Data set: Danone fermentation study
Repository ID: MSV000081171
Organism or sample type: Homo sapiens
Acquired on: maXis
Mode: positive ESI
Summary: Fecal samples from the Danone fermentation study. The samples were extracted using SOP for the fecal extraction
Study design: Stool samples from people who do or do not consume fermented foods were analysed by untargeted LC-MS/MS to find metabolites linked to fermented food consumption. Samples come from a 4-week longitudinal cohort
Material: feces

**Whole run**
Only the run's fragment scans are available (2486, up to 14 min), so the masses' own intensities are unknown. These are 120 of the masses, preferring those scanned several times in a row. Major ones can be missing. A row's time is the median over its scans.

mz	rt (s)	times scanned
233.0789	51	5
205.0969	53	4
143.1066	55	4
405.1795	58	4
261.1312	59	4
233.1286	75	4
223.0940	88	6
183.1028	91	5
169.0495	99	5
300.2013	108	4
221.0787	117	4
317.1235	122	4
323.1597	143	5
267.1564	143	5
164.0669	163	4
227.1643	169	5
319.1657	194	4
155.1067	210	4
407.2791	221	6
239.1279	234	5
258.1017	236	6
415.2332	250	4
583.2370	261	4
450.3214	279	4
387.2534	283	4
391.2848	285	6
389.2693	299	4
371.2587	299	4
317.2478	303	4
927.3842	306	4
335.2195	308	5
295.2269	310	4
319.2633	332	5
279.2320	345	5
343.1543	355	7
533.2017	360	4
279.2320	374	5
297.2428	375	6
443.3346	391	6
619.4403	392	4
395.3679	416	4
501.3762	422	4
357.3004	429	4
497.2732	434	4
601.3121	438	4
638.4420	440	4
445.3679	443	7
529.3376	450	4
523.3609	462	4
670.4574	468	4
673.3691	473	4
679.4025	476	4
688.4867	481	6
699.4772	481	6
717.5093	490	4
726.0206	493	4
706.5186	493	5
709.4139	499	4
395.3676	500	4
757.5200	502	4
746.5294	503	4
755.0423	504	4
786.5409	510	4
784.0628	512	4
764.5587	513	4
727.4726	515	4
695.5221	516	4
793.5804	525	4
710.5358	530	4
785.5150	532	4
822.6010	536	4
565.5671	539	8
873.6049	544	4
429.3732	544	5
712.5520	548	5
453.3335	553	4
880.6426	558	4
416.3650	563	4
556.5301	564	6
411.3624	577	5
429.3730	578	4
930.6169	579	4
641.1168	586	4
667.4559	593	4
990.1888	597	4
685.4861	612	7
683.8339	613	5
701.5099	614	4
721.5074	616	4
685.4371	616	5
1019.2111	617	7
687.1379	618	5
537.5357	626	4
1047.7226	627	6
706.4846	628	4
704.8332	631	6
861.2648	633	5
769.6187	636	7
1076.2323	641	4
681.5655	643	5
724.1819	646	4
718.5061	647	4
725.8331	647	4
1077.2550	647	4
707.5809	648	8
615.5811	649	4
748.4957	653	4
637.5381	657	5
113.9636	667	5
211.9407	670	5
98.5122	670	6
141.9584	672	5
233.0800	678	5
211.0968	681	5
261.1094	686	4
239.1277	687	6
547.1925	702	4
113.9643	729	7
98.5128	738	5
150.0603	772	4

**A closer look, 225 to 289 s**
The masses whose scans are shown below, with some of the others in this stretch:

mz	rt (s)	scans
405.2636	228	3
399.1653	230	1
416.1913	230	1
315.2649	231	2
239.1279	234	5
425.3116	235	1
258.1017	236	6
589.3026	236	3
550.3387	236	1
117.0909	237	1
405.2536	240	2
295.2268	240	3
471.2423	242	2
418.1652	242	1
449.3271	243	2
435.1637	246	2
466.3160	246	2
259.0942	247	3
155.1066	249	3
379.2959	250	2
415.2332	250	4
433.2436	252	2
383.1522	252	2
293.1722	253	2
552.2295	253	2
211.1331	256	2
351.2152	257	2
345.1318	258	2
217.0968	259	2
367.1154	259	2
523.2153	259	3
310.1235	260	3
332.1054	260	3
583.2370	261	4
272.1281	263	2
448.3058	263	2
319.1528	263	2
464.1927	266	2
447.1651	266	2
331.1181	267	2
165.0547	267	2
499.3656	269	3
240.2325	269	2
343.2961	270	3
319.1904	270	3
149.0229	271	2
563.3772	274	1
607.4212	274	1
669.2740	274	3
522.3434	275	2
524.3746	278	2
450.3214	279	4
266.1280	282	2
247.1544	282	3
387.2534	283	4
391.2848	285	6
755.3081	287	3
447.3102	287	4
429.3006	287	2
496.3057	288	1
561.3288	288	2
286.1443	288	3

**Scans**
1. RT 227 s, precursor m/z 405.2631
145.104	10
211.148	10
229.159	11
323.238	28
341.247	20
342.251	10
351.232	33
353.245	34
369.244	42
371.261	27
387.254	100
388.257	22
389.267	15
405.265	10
Likely formula C24H36O5 ([M+H]+, ion C24H37O5+). Confidence 0.96. Class: Steroids and steroid derivatives.
Chance of each structure for C24H36O5 [M+H]+:
0.19 7beta-hydroxy-3,12-dioxo-5beta-cholan-24-oate, CC(CCC(=O)O)C1CCC2C3C(O)CC4CC(=O)CCC4(C)C3CC(=O)C12C
0.05 3alpha-Hydroxy-1,7-dioxo-5beta-cholan-24-oic Acid, CC(CCC(=O)O)C1CCC2C3C(=O)CC4CC(O)CC(=O)C4(C)C3CCC12C
0.05 6,7-diketolithocholic acid, CC(CCC(=O)O)C1CCC2C3C(=O)C(=O)C4CC(O)CCC4(C)C3CCC12C
0.03 2beta,3beta-Dihydroxy-6-oxo-5alpha-chol-7-en-24-oic acid, CC(CCC(=O)O)C1CCC2C3=CC(=O)C4CC(O)C(O)CC4(C)C3CCC21C
0.68 something else
Peaks:
405.265 C24H37O5+ precursor
387.254 C24H35O4+ loss of H2O
369.244 C24H33O3+ loss of 2 H2O
351.232 C24H31O2+ loss of 3 H2O
341.247 C23H33O2+ loss of CH2O2 + H2O
323.238 C23H31O+
229.159 C16H21O+
211.148 C16H19+

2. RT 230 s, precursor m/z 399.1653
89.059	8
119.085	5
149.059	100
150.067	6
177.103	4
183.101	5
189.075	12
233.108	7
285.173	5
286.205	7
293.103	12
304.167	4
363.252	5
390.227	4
Tentative composition C19H27O9+. A better scan would help confirm this. Confidence 0.81.
Peaks:
293.103 C15H17O6+
189.075 C8H13O5+
183.101 C10H15O3+
149.059 C9H9O2+
119.085 C9H11+
89.059 C4H9O2+

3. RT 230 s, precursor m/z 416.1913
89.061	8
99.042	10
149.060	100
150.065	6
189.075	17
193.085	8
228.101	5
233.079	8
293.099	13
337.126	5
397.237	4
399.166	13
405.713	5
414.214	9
Tentative composition C20H26N5O5+. A better scan would help confirm this. Confidence 0.77.
Peaks:
399.166 C20H23N4O5+ loss of NH3
189.075 C8H13O5+
149.060 C9H9O2+

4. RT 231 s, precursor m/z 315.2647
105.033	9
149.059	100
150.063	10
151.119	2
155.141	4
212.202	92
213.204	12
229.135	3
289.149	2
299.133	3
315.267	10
Tentatively carboxymethyl-[3-(decanoylamino)propyl]-dimethylazanium, CCCCCCCCCC(=O)NCCC[N+](C)(C)CC(=O)O (C17H34N2O3, [M+H]+). A better scan would help confirm this. Confidence 0.68.
Chance of each structure for C17H35N2O3 [M+H]+:
0.68 carboxymethyl-[3-(decanoylamino)propyl]-dimethylazanium, CCCCCCCCCC(=O)NCCC[N+](C)(C)CC(=O)O
0.32 something else
Peaks:
315.267 C17H35N2O3+ precursor
212.202 C13H26NO+
149.059 C9H9O2+
105.033 C7H5O+

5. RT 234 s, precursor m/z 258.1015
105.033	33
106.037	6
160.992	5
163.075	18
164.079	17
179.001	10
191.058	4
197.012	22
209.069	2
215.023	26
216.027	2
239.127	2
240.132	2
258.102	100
Probably not a sample metabolite as such: calcium adduct ion, CaC10H20NO4+. Confidence 0.52.

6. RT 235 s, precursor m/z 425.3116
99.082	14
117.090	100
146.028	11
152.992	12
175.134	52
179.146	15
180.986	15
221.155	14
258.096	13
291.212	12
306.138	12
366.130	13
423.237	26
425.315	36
Tentative composition C21H45O8+.

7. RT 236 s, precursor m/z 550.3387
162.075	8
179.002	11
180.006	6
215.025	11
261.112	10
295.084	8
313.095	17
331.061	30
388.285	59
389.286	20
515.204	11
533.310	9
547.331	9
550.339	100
Tentative composition C30H48NO8+. A better scan would help confirm this.

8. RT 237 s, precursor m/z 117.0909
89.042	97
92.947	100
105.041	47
Likely formula C6H12O2 ([M+H]+, ion C6H13O2+). Much of the strong signal is not assigned to this ion.

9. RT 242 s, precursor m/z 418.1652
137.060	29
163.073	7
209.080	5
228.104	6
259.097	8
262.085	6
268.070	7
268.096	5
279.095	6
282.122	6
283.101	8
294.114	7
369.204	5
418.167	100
By mass alone: 137.060 C8H9O2+.

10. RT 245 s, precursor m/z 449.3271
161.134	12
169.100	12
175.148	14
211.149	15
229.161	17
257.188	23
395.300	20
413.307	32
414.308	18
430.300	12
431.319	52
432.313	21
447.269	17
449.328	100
Tentative composition C27H45O5+.

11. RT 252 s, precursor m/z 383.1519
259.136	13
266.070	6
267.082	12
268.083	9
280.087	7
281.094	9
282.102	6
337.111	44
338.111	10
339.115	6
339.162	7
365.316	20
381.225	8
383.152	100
Likely formula C22H23ClN2O2 ([M+H]+, ion C22H24ClN2O2+).

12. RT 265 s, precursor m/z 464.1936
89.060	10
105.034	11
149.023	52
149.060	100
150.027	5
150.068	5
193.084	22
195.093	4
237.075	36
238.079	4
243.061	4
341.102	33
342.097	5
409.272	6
Tentative composition C23H30NO9+. A better scan would help confirm this. Confidence 0.65.
Peaks:
237.075 C12H13O5+
149.060 C9H9O2+
149.023 C8H5O3+
105.034 C7H5O+
89.060 C4H9O2+

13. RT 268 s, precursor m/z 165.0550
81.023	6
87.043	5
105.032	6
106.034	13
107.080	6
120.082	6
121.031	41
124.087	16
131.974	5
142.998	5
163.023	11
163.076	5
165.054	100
Unknown.

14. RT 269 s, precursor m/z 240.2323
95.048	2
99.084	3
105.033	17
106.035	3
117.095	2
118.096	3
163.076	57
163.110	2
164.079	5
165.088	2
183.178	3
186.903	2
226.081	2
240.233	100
Tentative composition C15H30NO+. Possibly formed in the source.

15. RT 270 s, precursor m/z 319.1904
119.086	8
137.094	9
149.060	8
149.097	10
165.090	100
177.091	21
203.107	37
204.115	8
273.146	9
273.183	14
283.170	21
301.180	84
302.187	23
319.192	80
Losses from the precursor: H2O to 301.180, 2 H2O to 283.170.

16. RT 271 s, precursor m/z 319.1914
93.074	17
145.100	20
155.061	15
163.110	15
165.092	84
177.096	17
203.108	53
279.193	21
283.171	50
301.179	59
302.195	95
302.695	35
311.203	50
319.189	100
Ion formula C19H27O4+; adduct and structure open. A better scan would help confirm this.

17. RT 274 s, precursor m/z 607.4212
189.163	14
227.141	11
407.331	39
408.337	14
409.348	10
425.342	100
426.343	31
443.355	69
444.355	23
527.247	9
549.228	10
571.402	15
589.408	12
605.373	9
Likely formula C35H58O8 ([M+H]+, ion C35H59O8+).

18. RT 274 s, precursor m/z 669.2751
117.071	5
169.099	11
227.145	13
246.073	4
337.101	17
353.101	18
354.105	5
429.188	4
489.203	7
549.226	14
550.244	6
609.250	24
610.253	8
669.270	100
Tentative composition C30H46NaO15+. Confidence 0.69.
Peaks:
669.270 C30H46NaO15+ precursor
609.250 C28H42NaO13+ loss of C2H4O2
429.188 C22H30NaO7+
353.101 C20H17O6+
246.073 C10H14O7+•
117.071 C9H9+

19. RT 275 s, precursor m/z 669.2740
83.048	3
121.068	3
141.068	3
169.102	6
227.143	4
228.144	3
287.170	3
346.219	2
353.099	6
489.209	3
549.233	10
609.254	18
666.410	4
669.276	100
Tentative composition C30H46NaO15+. Confidence 0.55.
Peaks:
669.276 C30H46NaO15+ precursor
549.233 C28H37O11+
489.209 C24H34NaO9+
227.143 C16H19O+
169.102 C13H13+
83.048 C3H8NaO+

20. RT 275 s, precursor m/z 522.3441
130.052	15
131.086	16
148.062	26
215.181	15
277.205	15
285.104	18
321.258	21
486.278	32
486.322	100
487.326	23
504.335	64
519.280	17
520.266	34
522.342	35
Tentative composition C29H48NO7+.

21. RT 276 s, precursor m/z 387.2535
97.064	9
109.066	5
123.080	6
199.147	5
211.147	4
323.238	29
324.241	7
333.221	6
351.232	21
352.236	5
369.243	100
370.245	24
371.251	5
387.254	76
[M+H]+ of C24H34O4; a weak lead is 3,12-Dioxochol-4-en-24-oic Acid, CC(CCC(=O)O)C1CCC2C3CCC4=CC(=O)CCC4(C)C3CC(=O)C12C or something close to it. Confidence 0.51. Class: Steroids and steroid derivatives.
Chance of each structure for C24H34O4 [M+H]+:
0.40 3,12-Dioxochol-4-en-24-oic Acid, CC(CCC(=O)O)C1CCC2C3CCC4=CC(=O)CCC4(C)C3CC(=O)C12C
0.03 CC12CCC(=O)C=C1CCC1C2CCC2(C)C1C1CCC1C2(O)CCC(=O)O
0.57 something else
Peaks:
387.254 C24H35O4+ precursor
369.243 C24H33O3+ loss of H2O
351.232 C24H31O2+ loss of 2 H2O
333.221 C24H29O+ loss of 3 H2O
199.147 C15H19+
123.080 C8H11O+
109.066 C7H9O+
97.064 C6H9O+

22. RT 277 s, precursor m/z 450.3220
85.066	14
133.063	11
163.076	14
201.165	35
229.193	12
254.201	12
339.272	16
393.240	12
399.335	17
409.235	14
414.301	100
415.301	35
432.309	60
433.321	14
Likely formula C26H43NO5 ([M+H]+, ion C26H44NO5+).

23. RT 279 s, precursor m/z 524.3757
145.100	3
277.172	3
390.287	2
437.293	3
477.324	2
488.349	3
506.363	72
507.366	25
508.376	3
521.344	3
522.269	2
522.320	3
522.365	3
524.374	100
Tentative composition C33H50NO4+. A better scan would help confirm this. Confidence 0.73.
Peaks:
524.374 C33H50NO4+ precursor
506.363 C33H48NO3+ loss of H2O

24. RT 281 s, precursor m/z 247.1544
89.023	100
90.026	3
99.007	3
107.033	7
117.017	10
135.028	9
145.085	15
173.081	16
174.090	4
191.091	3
Likely dibutyl (s)-malate, CCCCOC(=O)CC(O)C(=O)OCCCC (C12H22O5, [M+H]+). Confidence 0.75.
Chance of each structure for C12H22O5 [M+H]+:
0.75 dibutyl (s)-malate, CCCCOC(=O)CC(O)C(=O)OCCCC
0.25 something else
Peaks:
173.081 C8H13O4+ loss of C4H10O
145.085 C7H13O3+
135.028 C4H7O5+
107.033 C3H7O4+
89.023 C3H5O3+

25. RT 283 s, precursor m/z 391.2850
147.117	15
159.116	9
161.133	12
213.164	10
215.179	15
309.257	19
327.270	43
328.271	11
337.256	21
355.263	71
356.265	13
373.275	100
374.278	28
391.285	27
Tentatively 12-Ketolithocholic acid, CC(CCC(=O)O)C1CCC2C3CCC4CC(O)CCC4(C)C3CC(=O)C12C (C24H38O4, [M+H]+).

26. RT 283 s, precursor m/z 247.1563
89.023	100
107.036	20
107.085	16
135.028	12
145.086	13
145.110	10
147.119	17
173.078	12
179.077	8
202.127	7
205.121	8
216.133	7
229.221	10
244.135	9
Unassigned.

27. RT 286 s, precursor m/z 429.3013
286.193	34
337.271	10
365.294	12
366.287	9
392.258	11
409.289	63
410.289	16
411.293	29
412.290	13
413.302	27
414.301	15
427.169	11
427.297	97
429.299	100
Tentative composition C27H41O4+. A better scan would help confirm this. Much of the strong signal is not assigned to this ion.

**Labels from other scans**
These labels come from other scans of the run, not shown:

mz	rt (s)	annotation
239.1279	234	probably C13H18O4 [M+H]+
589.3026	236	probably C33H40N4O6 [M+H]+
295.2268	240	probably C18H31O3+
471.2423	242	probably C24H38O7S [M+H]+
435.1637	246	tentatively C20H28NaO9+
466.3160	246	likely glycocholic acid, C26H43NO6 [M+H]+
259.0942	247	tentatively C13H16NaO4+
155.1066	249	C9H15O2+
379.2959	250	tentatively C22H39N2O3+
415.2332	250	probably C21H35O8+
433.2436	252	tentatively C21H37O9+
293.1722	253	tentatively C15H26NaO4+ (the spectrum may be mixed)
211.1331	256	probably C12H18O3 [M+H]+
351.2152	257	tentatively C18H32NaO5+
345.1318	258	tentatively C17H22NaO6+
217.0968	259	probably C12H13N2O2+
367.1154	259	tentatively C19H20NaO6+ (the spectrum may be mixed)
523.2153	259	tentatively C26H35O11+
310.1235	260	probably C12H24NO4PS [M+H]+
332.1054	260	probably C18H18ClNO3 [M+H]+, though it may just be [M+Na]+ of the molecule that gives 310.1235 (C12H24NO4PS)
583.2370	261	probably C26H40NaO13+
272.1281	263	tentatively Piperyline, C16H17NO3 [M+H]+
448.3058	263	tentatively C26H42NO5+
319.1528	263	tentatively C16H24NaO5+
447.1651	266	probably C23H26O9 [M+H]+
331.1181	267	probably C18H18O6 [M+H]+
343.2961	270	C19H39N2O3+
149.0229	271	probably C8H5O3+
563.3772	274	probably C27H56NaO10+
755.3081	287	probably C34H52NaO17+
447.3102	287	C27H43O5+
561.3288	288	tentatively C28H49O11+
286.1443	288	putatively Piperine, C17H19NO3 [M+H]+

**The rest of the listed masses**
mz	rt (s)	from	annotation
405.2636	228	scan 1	probably C24H36O5 [M+H]+
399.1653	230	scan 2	tentatively C19H27O9+
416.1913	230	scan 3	tentatively C20H26N5O5+
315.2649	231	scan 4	tentatively carboxymethyl-[3-(decanoylamino)propyl]-dimethylazanium, C17H34N2O3 [M+H]+, usually a lab contaminant
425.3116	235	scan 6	tentatively C21H45O8+
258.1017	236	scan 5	probably a calcium adduct ion
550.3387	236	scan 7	tentatively C30H48NO8+
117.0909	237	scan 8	probably C6H12O2 [M+H]+ (the spectrum may be mixed)
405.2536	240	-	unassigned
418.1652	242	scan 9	unassigned
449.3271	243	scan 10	tentatively C27H45O5+
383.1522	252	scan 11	probably C22H23ClN2O2 [M+H]+
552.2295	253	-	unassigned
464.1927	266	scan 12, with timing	probably [M+NH4]+ of the molecule that gives 447.1651 (C23H26O9)
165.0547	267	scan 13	unassigned
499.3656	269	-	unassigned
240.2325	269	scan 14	tentatively C15H30NO+
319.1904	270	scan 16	probably C19H27O4+
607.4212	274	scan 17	probably C35H58O8 [M+H]+
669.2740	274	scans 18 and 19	tentatively C30H46NaO15+
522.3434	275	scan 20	tentatively C29H48NO7+
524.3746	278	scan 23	tentatively C33H50NO4+
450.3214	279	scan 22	probably C26H43NO5 [M+H]+
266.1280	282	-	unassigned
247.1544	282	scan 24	likely dibutyl (s)-malate, C12H22O5 [M+H]+, usually a lab contaminant
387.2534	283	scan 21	tentatively 3,12-Dioxochol-4-en-24-oic Acid or an isomer, C24H34O4 [M+H]+
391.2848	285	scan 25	tentatively 12-Ketolithocholic acid, C24H38O4 [M+H]+
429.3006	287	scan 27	tentatively C27H41O4+ (the spectrum may be mixed)
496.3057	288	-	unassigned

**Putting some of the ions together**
- At 266 s, 2 masses probably come from one molecule, C23H26O9: 447.1651 [M+H]+ and 464.1927 [M+NH4]+.